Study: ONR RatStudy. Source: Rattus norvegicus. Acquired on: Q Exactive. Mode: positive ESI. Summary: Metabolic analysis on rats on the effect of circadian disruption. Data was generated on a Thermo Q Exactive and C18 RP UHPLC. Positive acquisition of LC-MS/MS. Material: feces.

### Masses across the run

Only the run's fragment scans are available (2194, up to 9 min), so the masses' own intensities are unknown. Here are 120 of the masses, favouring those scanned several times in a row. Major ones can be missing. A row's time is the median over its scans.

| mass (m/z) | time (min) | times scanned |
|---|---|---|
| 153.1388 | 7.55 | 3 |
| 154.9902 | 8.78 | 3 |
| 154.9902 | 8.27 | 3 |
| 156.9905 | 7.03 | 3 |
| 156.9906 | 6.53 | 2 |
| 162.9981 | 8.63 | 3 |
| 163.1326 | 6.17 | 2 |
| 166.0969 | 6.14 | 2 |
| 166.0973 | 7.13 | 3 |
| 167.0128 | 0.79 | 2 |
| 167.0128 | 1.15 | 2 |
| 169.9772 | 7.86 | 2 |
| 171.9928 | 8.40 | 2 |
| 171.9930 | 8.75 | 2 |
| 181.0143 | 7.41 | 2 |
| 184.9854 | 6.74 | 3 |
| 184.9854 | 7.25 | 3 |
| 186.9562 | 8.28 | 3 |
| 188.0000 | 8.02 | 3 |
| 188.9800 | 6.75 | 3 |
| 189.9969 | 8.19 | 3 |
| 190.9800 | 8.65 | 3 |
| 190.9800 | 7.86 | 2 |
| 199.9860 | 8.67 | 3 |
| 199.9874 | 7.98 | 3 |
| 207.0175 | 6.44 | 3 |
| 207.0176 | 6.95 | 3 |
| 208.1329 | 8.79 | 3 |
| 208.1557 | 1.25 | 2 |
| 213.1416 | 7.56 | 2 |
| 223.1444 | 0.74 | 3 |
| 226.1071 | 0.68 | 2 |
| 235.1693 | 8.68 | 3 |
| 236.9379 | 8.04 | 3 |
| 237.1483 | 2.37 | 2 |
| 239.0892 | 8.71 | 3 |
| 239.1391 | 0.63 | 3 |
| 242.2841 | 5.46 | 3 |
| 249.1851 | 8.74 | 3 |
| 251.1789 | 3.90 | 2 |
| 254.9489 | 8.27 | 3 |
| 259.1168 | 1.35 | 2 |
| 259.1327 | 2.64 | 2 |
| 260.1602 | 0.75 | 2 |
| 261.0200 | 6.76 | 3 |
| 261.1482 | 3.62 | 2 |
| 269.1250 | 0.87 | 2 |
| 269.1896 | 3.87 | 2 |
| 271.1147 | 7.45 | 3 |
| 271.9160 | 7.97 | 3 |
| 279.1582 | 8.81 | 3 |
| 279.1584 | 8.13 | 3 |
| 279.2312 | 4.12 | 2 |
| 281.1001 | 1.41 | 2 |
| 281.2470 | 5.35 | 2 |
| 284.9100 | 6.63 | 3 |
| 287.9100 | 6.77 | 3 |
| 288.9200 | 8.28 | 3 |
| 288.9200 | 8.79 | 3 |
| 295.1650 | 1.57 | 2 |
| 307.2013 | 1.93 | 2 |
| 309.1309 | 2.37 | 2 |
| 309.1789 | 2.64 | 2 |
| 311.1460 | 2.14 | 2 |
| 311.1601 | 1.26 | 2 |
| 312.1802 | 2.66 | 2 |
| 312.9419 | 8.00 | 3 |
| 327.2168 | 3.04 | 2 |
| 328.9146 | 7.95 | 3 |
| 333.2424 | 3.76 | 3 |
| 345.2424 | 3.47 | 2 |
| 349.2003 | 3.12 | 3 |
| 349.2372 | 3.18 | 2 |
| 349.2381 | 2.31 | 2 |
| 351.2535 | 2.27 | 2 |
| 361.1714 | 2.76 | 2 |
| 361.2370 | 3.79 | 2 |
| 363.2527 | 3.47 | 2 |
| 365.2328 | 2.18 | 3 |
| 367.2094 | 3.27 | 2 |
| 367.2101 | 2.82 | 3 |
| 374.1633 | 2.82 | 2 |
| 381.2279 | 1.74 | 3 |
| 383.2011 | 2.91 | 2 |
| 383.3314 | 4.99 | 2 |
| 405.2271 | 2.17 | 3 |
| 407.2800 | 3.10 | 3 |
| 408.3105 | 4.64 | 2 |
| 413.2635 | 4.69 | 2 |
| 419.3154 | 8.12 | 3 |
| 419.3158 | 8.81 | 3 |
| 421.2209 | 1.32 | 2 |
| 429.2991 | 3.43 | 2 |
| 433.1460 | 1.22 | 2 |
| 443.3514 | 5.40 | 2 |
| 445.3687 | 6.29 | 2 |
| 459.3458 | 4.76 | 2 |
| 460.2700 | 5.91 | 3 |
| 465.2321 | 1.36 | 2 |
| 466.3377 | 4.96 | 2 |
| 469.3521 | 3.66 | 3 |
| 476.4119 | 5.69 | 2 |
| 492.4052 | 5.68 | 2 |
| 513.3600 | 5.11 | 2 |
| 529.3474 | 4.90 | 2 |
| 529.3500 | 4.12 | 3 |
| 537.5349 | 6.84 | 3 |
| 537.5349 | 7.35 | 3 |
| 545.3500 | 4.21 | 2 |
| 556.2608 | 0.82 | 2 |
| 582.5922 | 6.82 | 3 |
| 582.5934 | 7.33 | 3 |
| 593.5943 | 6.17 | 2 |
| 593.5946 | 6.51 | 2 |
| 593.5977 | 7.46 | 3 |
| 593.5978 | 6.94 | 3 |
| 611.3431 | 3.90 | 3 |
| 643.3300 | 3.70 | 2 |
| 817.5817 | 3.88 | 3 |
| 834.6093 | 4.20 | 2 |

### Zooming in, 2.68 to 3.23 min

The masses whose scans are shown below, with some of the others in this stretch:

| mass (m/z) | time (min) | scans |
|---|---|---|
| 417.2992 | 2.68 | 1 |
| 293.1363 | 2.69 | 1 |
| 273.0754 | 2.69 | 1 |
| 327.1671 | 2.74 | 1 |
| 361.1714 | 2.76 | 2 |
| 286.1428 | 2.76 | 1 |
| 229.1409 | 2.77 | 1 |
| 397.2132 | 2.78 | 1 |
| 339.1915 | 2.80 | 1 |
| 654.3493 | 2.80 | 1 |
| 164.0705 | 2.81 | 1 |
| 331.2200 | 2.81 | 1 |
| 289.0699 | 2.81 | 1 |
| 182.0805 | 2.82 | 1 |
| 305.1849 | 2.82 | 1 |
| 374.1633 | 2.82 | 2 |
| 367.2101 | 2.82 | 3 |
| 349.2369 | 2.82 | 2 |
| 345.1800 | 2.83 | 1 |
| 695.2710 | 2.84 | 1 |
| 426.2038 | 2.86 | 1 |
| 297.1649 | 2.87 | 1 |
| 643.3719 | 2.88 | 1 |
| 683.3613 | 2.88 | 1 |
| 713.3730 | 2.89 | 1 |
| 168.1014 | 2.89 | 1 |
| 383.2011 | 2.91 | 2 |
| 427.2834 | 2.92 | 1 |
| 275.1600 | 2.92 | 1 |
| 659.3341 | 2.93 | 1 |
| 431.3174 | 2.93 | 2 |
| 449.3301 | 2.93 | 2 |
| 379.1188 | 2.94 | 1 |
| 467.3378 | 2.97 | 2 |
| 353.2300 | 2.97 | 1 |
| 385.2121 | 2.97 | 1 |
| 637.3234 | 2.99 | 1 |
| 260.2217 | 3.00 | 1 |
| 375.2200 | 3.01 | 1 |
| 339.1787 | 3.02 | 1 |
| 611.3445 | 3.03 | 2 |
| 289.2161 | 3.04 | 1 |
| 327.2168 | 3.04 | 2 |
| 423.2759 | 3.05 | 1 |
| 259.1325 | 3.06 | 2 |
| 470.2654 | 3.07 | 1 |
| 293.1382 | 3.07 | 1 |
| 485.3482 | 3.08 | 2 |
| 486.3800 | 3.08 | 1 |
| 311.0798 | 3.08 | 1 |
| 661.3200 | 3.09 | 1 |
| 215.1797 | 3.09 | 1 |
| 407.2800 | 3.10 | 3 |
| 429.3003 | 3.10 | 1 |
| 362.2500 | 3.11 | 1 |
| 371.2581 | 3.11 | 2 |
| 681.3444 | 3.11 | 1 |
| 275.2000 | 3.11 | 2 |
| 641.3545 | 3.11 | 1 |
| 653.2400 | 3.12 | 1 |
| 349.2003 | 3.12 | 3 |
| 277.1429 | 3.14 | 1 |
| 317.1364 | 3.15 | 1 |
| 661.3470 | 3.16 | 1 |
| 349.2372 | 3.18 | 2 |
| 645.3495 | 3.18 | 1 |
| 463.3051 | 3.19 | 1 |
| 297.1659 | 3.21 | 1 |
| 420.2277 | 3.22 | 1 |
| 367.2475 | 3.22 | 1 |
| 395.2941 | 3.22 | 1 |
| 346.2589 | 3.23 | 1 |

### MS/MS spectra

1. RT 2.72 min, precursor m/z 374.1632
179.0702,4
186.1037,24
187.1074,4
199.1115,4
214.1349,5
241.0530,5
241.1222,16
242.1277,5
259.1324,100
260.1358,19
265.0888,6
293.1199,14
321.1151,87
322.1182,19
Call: C17H28NO6S+; most likely C17H24O6S as [M+NH4]+. No structure assigned.
Peak formulas, by exact mass:
321.1151: C17H21O4S+
293.1199: C16H21O3S+
265.0888: C14H17O3S+
259.1324: C16H19O3+
241.1222: C16H17O2+
241.0530: C11H13O4S+
199.1115: C14H15O+
186.1037: C13H14O+•

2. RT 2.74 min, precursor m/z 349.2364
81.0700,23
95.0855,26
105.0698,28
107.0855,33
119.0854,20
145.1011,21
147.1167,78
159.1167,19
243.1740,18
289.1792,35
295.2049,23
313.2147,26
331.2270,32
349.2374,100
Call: Ion formula C21H33O4+; adduct and structure open.
Peak formulas, by exact mass:
349.2374: C21H33O4+ (precursor)
331.2270: C21H31O3+
313.2147: C21H29O2+
295.2049: C21H27O+
289.1792: C18H25O3+
243.1740: C17H23O+
159.1167: C12H15+
147.1167: C11H15+
145.1011: C11H13+
119.0854: C9H11+
107.0855: C8H11+
105.0698: C8H9+
95.0855: C7H11+
81.0700: C6H9+

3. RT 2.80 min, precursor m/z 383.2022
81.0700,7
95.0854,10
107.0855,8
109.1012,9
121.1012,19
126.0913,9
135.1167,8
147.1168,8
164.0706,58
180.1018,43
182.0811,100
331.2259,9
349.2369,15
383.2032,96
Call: Candidate ion formulas, none certain: C15H31N2O9+ 0.51. The first would be C15H30N2O9 as [M+H]+. Assuming C15H31N2O9+: assigned ions: 182.0811 C9H12NO3+, 180.1018 C10H14NO2+, 164.0706 C9H10NO2+, 147.1168 C11H15+, 135.1167 C10H15+, 126.0913 C7H12NO+, 109.1012 C8H13+, 107.0855 C8H11+, 95.0854 C7H11+, 81.0700 C6H9+. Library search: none.

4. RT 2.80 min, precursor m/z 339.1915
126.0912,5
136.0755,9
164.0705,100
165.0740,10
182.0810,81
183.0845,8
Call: Ion formula probably C20H28NaO3+. This ion alone may not settle the call. Some main peaks are unassigned, so the spectrum may be mixed.

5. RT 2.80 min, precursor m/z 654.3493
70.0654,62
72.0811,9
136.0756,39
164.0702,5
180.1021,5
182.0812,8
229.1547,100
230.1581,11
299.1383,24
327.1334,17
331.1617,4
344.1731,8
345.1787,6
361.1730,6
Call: Tentatively CC(C)CC(NC(=O)C1CCCN1C(=O)C(NC(=O)C(Cc1ccc(O)cc1)NC(=O)C(N)Cc1ccc(O)cc1)C(C)C)C(=O)O or a related isomer (C34H47N5O8, [M+H]+). Class: Carboxylic acids and derivatives.
Candidates for C34H47N5O8 [M+H]+, with the chance of each:
CC(C)CC(NC(=O)C1CCCN1C(=O)C(NC(=O)C(Cc1ccc(O)cc1)NC(=O)C(N)Cc1ccc(O)cc1)C(C)C)C(=O)O (22%)
CCC(C)C(NC(=O)C1CCCN1C(=O)C(NC(=O)C(Cc1ccc(O)cc1)NC(=O)C(N)Cc1ccc(O)cc1)C(C)C)C(=O)O (in silico) (9%)
none of these (69%)
Peak formulas, by exact mass:
361.1730: C14H25N4O7+
331.1617: C13H23N4O6+
327.1334: C18H19N2O4+
299.1383: C17H19N2O3+
229.1547: C11H21N2O3+
182.0812: C9H12NO3+
180.1021: C10H14NO2+
164.0702: C9H10NO2+
136.0756: C8H10NO+
72.0811: C4H10N+
70.0654: C4H8N+

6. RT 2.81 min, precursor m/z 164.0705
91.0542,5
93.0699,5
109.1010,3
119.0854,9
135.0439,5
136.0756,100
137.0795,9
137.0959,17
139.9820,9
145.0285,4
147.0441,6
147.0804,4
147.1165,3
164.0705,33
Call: Ion formula C9H10NO2+; adduct and structure open.
Candidates for C9H11NO3 [M+H-H2O]+, with the chance of each:
Tyrosine, NC(Cc1ccc(O)cc1)C(=O)O (15%)
2-(2-imino-6-oxocyclohexylidene)propanoic acid, CC(C(=O)O)=C1C(=N)CCCC1=O (5%)
CC(=O)c1c(CO)cnc(C)c1O (4%)
3-Hydroxyphenylalanine, NC(Cc1cccc(O)c1)C(=O)O (3%)
none of these (73%)
Peak formulas, by exact mass:
164.0705: C9H10NO2+ (precursor)
147.0441: C9H7O2+
136.0756: C8H10NO+
135.0439: C8H7O2+
93.0699: C7H9+
91.0542: C7H7+

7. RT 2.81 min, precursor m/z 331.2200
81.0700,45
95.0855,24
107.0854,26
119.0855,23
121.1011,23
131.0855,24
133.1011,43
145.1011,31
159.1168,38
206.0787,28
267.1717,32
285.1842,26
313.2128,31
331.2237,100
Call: Fragments with one fitting formula: 159.1168 C12H15+, 145.1011 C11H13+, 133.1011 C10H13+, 131.0855 C10H11+, 119.0855 C9H11+, 107.0854 C8H11+, 95.0855 C7H11+, 81.0700 C6H9+. Formula: undetermined. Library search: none.

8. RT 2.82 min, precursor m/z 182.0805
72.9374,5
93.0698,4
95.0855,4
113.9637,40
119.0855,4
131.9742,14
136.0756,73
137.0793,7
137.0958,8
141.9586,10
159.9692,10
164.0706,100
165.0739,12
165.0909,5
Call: C9H12NO3+; most likely C9H11NO3 as [M+H]+. No structure assigned.
Peak formulas, by exact mass:
164.0706: C9H10NO2+
136.0756: C8H10NO+

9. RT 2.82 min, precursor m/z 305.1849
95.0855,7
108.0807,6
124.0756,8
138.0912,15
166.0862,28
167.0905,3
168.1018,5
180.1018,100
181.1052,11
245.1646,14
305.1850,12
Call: Ion formula C17H25N2O3+; adduct and structure open.
Peak formulas, by exact mass:
305.1850: C17H25N2O3+ (precursor)
245.1646: C15H21N2O+
180.1018: C10H14NO2+
168.1018: C9H14NO2+
166.0862: C9H12NO2+
138.0912: C8H12NO+
124.0756: C7H10NO+
108.0807: C7H10N+
95.0855: C7H11+

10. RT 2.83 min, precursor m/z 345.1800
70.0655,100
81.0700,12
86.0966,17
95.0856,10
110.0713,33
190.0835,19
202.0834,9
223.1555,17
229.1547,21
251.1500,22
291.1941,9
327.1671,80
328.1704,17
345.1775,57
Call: Fragments with one fitting formula: 95.0856 C7H11+, 86.0966 C5H12N+, 81.0700 C6H9+, 70.0655 C4H8N+. Formula: undetermined. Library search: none.

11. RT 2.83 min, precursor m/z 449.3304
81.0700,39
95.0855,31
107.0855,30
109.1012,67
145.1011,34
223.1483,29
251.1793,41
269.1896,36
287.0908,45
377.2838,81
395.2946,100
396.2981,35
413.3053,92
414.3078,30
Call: Fragments with one fitting formula: 145.1011 C11H13+, 109.1012 C8H13+, 107.0855 C8H11+, 95.0855 C7H11+, 81.0700 C6H9+. Formula: undetermined. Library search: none.

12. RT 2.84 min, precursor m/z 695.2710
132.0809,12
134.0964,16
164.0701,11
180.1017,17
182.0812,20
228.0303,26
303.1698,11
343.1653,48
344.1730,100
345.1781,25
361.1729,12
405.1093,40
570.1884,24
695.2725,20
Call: Ion formula probably C37H43O13+. This ion alone may not settle the call. Some main peaks are unassigned, so the spectrum may be mixed.

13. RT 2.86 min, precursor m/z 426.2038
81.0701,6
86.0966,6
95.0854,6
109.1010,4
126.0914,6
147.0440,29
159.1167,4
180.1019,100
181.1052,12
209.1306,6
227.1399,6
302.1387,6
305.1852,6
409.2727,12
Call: Fragments with one fitting formula: 95.0854 C7H11+, 86.0966 C5H12N+, 81.0701 C6H9+. Formula: undetermined. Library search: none.

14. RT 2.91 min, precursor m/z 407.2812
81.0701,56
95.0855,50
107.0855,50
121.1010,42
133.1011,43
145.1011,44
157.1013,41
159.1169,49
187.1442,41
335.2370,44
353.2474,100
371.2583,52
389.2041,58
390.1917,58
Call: Precursor loses 2 H2O to 371.2583. Fragments with one fitting formula: 159.1169 C12H15+, 157.1013 C12H13+, 145.1011 C11H13+, 133.1011 C10H13+, 107.0855 C8H11+, 95.0855 C7H11+, 81.0701 C6H9+. Formula: undetermined. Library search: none.

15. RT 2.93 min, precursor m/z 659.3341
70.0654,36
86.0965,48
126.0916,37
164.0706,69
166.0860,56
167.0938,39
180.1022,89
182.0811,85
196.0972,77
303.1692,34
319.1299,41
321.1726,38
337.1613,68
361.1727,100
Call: Fragments with one fitting formula: 86.0965 C5H12N+, 70.0654 C4H8N+. Formula: undetermined. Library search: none.

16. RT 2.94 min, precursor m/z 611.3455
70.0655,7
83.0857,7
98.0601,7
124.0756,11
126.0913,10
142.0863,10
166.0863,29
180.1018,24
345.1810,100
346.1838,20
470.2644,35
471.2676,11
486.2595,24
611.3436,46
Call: C33H47N4O7+; most likely C33H46N4O7 as [M+H]+. No structure assigned.
Candidates for C33H46N4O7 [M+H]+, with the chance of each:
CCC1C(C=C2NC(Cc3[nH]c(CC4NC(=O)C(C(C)O)=C4C)c(C)c3CCC(=O)O)=C(CCC(=O)O)C2C)NC(=O)C1C (9%)
CCC1C(CC2=NC(Cc3[nH]c(CC4NC(=O)C(CCO)=C4C)c(C)c3CCC(=O)O)C(CCC(=O)O)=C2C)NC(=O)C1C (in silico) (7%)
CCC1=C(C)C(Cc2[nH]c(Cc3[nH]c(CC4NC(=O)C(C)C4CCO)c(C)c3CCC(=O)O)c(CCC(=O)O)c2C)NC1=O (in silico) (4%)
none of these (80%)
Peak formulas, by exact mass:
611.3436: C33H47N4O7+ (precursor)
486.2595: C26H36N3O6+
470.2644: C26H36N3O5+
345.1810: C19H25N2O4+
180.1018: C10H14NO2+
166.0863: C9H12NO2+
142.0863: C7H12NO2+
126.0913: C7H12NO+
124.0756: C7H10NO+
98.0601: C5H8NO+
83.0857: C6H11+
70.0655: C4H8N+

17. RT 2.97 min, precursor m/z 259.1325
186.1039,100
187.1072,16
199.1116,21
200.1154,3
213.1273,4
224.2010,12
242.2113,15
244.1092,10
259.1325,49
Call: C16H19O3+; most likely C16H18O3 as [M+H]+. No structure assigned.
Peak formulas, by exact mass:
259.1325: C16H19O3+ (precursor)
199.1116: C14H15O+
186.1039: C13H14O+•

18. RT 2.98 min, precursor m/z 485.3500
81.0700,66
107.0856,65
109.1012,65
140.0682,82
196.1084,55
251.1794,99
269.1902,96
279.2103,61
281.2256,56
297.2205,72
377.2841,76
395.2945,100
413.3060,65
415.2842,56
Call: Ion formula probably C27H49O7+. This scan alone may not settle the call.
Peak formulas, by exact mass:
415.2842: C26H39O4+
413.3060: C27H41O3+
395.2945: C27H39O2+
251.1794: C19H23+
196.1084: C11H16O3+•
109.1012: C8H13+
107.0856: C8H11+
81.0700: C6H9+

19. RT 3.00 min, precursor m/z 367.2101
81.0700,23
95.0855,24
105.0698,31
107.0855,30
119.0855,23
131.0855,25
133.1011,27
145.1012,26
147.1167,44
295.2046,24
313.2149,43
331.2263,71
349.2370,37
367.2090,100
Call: C20H31O6+; most likely C20H30O6 as [M+H]+. No structure assigned. This scan alone may not settle the call.
Peak formulas, by exact mass:
367.2090: C20H31O6+ (precursor)
147.1167: C11H15+
145.1012: C11H13+
133.1011: C10H13+
131.0855: C10H11+
119.0855: C9H11+
107.0855: C8H11+
105.0698: C8H9+
95.0855: C7H11+
81.0700: C6H9+

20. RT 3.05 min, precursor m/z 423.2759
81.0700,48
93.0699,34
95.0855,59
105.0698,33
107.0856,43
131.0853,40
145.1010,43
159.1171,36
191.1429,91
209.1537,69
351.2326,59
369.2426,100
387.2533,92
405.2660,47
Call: Precursor loses H2O to 405.2660, 2 H2O to 387.2533, 3 H2O to 369.2426. Fragments with one fitting formula: 159.1171 C12H15+, 145.1010 C11H13+, 131.0853 C10H11+, 107.0856 C8H11+, 105.0698 C8H9+, 95.0855 C7H11+, 93.0699 C7H9+, 81.0700 C6H9+. Candidate ion formulas, none certain: C25H35N4O2+ 0.20. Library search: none.

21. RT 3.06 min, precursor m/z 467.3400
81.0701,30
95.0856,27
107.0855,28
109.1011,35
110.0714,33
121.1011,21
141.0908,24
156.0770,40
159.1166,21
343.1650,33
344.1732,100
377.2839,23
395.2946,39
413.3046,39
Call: C27H47O6+; most likely C27H46O6 as [M+H]+. No structure assigned. This scan alone may not settle the call.
Peak formulas, by exact mass:
413.3046: C27H41O3+
395.2946: C27H39O2+
377.2839: C27H37O+
159.1166: C12H15+
141.0908: C8H13O2+
109.1011: C8H13+
107.0855: C8H11+
95.0856: C7H11+
81.0701: C6H9+

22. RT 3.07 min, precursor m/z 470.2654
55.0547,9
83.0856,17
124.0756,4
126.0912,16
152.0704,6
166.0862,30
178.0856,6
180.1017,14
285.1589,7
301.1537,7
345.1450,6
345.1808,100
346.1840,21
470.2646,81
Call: Fragments with one fitting formula: 83.0856 C6H11+, 55.0547 C4H7+. Candidate ion formulas, none certain: C26H36N3O5+ 0.17. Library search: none.

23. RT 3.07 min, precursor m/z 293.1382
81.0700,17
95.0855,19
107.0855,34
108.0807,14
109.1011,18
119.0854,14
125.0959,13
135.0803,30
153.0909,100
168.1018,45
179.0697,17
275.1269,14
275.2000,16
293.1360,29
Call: Ion formula probably C16H21O5+.
Peak formulas, by exact mass:
293.1360: C16H21O5+ (precursor)
275.1269: C16H19O4+
179.0697: C10H11O3+
153.0909: C9H13O2+
135.0803: C9H11O+
125.0959: C8H13O+
119.0854: C9H11+
109.1011: C8H13+
107.0855: C8H11+
95.0855: C7H11+
81.0700: C6H9+

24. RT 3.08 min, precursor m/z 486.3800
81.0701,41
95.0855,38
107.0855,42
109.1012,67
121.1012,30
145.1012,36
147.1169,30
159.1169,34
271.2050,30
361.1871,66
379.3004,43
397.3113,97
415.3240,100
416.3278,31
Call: C27H52NO6+; most likely C27H48O6 as [M+NH4]+. No structure assigned.
Peak formulas, by exact mass:
397.3113: C27H41O2+
159.1169: C12H15+
147.1169: C11H15+
145.1012: C11H13+
109.1012: C8H13+
107.0855: C8H11+
95.0855: C7H11+
81.0701: C6H9+

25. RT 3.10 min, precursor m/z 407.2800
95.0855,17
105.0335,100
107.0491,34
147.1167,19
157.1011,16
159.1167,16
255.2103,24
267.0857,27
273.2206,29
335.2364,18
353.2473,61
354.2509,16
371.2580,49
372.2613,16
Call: Tentatively CC(CCC(=O)O)C1CCC2C3C(=O)C(O)C4CC(O)CCC4(C)C3CCC12C or a related isomer (C24H38O5, [M+H]+).
Peak formulas, by exact mass:
371.2580: C24H35O3+
353.2473: C24H33O2+
335.2364: C24H31O+
273.2206: C19H29O+
255.2103: C19H27+
159.1167: C12H15+
157.1011: C12H13+
147.1167: C11H15+
107.0491: C7H7O+
105.0335: C7H5O+
95.0855: C7H11+

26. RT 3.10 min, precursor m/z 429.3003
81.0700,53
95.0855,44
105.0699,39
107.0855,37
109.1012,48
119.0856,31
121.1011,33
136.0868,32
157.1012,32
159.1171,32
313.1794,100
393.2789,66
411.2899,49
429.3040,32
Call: Precursor loses H2O to 411.2899, 2 H2O to 393.2789. Fragments with one fitting formula: 159.1171 C12H15+, 157.1012 C12H13+, 119.0856 C9H11+, 109.1012 C8H13+, 107.0855 C8H11+, 105.0699 C8H9+, 95.0855 C7H11+, 81.0700 C6H9+. Formula: undetermined. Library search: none.

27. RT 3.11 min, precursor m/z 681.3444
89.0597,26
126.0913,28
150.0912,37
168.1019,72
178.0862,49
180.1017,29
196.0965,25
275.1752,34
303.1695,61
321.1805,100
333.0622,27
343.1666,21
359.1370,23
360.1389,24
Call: Fragments with one fitting formula: 89.0597 C4H9O2+. Formula: undetermined. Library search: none.

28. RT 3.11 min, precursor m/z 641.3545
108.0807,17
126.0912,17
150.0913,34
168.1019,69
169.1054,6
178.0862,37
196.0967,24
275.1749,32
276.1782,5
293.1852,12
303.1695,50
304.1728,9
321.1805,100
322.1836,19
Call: Ion formula probably C34H49N4O8+. This ion alone may not settle the call.
Peak formulas, by exact mass:
321.1805: C17H25N2O4+
303.1695: C17H23N2O3+
293.1852: C16H25N2O3+
275.1749: C16H23N2O2+
196.0967: C10H14NO3+
178.0862: C10H12NO2+
168.1019: C9H14NO2+
150.0913: C9H12NO+
126.0912: C7H12NO+
108.0807: C7H10N+

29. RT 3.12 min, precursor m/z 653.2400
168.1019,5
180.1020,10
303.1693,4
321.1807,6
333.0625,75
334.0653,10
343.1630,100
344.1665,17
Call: Candidate ion formulas, none certain: C26H41N2O17+ 0.20. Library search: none.

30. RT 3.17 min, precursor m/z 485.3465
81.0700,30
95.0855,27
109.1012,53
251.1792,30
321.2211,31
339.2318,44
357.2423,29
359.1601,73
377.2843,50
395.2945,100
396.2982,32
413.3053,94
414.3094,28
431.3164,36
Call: Ion formula probably C27H49O7+.
Peak formulas, by exact mass:
431.3164: C27H43O4+
413.3053: C27H41O3+
395.2945: C27H39O2+
251.1792: C19H23+
109.1012: C8H13+
95.0855: C7H11+
81.0700: C6H9+

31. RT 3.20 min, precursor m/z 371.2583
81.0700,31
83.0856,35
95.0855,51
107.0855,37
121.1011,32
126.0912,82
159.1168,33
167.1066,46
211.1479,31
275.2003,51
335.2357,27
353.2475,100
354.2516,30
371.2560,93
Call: Comes out with scan 25, and together they fit one molecule, C24H38O5, as [M+H]+ there and [M+H-2H2O]+ here. So this ion is probably C24H35O3+.
Peak formulas, by exact mass:
371.2560: C24H35O3+ (precursor)
353.2475: C24H33O2+
335.2357: C24H31O+
275.2003: C18H27O2+
211.1479: C16H19+
167.1066: C10H15O2+
159.1168: C12H15+
107.0855: C8H11+
95.0855: C7H11+
83.0856: C6H11+
81.0700: C6H9+

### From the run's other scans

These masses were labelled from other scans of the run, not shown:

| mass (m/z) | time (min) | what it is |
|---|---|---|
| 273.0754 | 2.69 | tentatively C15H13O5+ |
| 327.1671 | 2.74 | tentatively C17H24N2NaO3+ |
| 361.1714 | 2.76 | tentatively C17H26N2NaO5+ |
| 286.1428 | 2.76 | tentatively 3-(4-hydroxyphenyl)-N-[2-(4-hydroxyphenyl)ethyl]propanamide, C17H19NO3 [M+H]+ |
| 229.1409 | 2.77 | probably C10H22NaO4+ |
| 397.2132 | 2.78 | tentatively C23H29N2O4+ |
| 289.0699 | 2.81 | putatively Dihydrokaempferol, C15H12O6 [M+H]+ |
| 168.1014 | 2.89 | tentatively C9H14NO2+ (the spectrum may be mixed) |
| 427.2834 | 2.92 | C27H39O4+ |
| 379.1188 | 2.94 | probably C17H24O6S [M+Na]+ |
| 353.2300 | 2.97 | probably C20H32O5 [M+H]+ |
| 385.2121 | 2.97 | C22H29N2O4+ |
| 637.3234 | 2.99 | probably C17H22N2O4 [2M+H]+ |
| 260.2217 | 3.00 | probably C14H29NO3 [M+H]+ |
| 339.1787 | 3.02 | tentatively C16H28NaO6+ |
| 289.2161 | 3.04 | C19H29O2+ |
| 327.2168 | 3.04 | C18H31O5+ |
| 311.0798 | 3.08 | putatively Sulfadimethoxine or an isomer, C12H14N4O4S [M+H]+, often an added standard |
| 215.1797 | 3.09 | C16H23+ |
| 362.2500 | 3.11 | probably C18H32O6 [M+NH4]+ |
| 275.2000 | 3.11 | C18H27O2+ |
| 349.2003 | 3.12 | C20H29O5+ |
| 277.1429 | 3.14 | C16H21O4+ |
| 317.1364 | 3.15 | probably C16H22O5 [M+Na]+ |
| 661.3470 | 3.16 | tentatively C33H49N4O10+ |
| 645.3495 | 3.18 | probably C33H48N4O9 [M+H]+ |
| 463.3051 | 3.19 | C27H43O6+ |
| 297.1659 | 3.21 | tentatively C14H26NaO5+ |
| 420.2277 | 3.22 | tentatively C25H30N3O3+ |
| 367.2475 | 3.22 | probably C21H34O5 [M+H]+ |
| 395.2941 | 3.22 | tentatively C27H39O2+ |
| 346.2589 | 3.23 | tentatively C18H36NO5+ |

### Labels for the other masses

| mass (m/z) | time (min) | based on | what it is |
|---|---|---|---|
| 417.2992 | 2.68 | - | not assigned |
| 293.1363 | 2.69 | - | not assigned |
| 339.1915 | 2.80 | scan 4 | tentatively C20H28NaO3+ (the spectrum may be mixed) |
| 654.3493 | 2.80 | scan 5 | tentatively CC(C)CC(NC(=O)C1CCCN1C(=O)C(NC(=O)C(Cc1ccc(O)cc1)NC(=O)C(N)Cc1ccc(O)cc1)C(C)C)C(=O)O or an isomer, C34H47N5O8 [M+H]+ |
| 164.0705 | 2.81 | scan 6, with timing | probably [M+H-H2O]+ of the molecule that gives 182.0805 (C9H11NO3) |
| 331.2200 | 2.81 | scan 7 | not assigned |
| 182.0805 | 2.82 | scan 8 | probably C9H11NO3 [M+H]+ |
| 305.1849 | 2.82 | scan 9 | C17H25N2O3+ |
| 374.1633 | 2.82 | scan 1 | probably C17H24O6S [M+NH4]+ |
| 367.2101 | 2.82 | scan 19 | probably C20H30O6 [M+H]+ |
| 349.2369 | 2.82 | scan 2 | C21H33O4+ |
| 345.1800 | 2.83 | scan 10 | not assigned |
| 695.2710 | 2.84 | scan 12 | tentatively C37H43O13+ (the spectrum may be mixed) |
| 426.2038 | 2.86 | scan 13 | not assigned |
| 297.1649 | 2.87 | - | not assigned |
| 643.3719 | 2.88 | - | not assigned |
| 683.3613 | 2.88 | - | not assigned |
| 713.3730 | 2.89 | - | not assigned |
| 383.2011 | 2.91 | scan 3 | not assigned |
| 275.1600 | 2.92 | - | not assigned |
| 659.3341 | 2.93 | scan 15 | not assigned |
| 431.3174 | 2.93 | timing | probably [M+H-2H2O]+ of the molecule that gives 467.3378 (C27H46O6) |
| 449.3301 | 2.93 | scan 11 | not assigned |
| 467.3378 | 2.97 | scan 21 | probably C27H46O6 [M+H]+ |
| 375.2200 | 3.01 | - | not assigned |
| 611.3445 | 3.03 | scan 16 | probably C33H46N4O7 [M+H]+ |
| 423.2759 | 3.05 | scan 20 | not assigned |
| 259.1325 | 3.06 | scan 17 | probably C16H18O3 [M+H]+ |
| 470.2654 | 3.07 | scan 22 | not assigned |
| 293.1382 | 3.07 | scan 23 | tentatively C16H21O5+ |
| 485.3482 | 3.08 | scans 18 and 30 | tentatively C27H49O7+ |
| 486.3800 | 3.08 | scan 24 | probably C27H48O6 [M+NH4]+ |
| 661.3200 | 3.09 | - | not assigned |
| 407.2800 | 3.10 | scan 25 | tentatively CC(CCC(=O)O)C1CCC2C3C(=O)C(O)C4CC(O)CCC4(C)C3CCC12C or an isomer, C24H38O5 [M+H]+ |
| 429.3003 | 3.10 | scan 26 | not assigned |
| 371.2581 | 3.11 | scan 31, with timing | probably [M+H-2H2O]+ of the molecule that gives 407.2800 (C24H38O5) |
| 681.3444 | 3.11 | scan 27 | not assigned |
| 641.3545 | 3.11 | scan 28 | tentatively C34H49N4O8+ |
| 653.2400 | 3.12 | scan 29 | not assigned |
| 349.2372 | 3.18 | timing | probably [M+H-H2O]+ of the molecule that gives 367.2475 (C21H34O5) |

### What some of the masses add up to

- At 2.82 min, 2 masses probably come from one molecule, C9H11NO3: 182.0805 [M+H]+ and 164.0705 [M+H-H2O]+.
- At 2.97 min, 2 masses probably come from one molecule, C27H46O6: 467.3378 [M+H]+ and 431.3174 [M+H-2H2O]+.
- At 3.10 min, 2 masses probably come from one molecule, tentatively CC(CCC(=O)O)C1CCC2C3C(=O)C(O)C4CC(O)CCC4(C)C3CCC12C or an isomer (C24H38O5): 407.2800 [M+H]+ and 371.2581 [M+H-2H2O]+.
- At 3.22 min, 2 masses probably come from one molecule, C21H34O5: 367.2475 [M+H]+ and 349.2372 [M+H-H2O]+.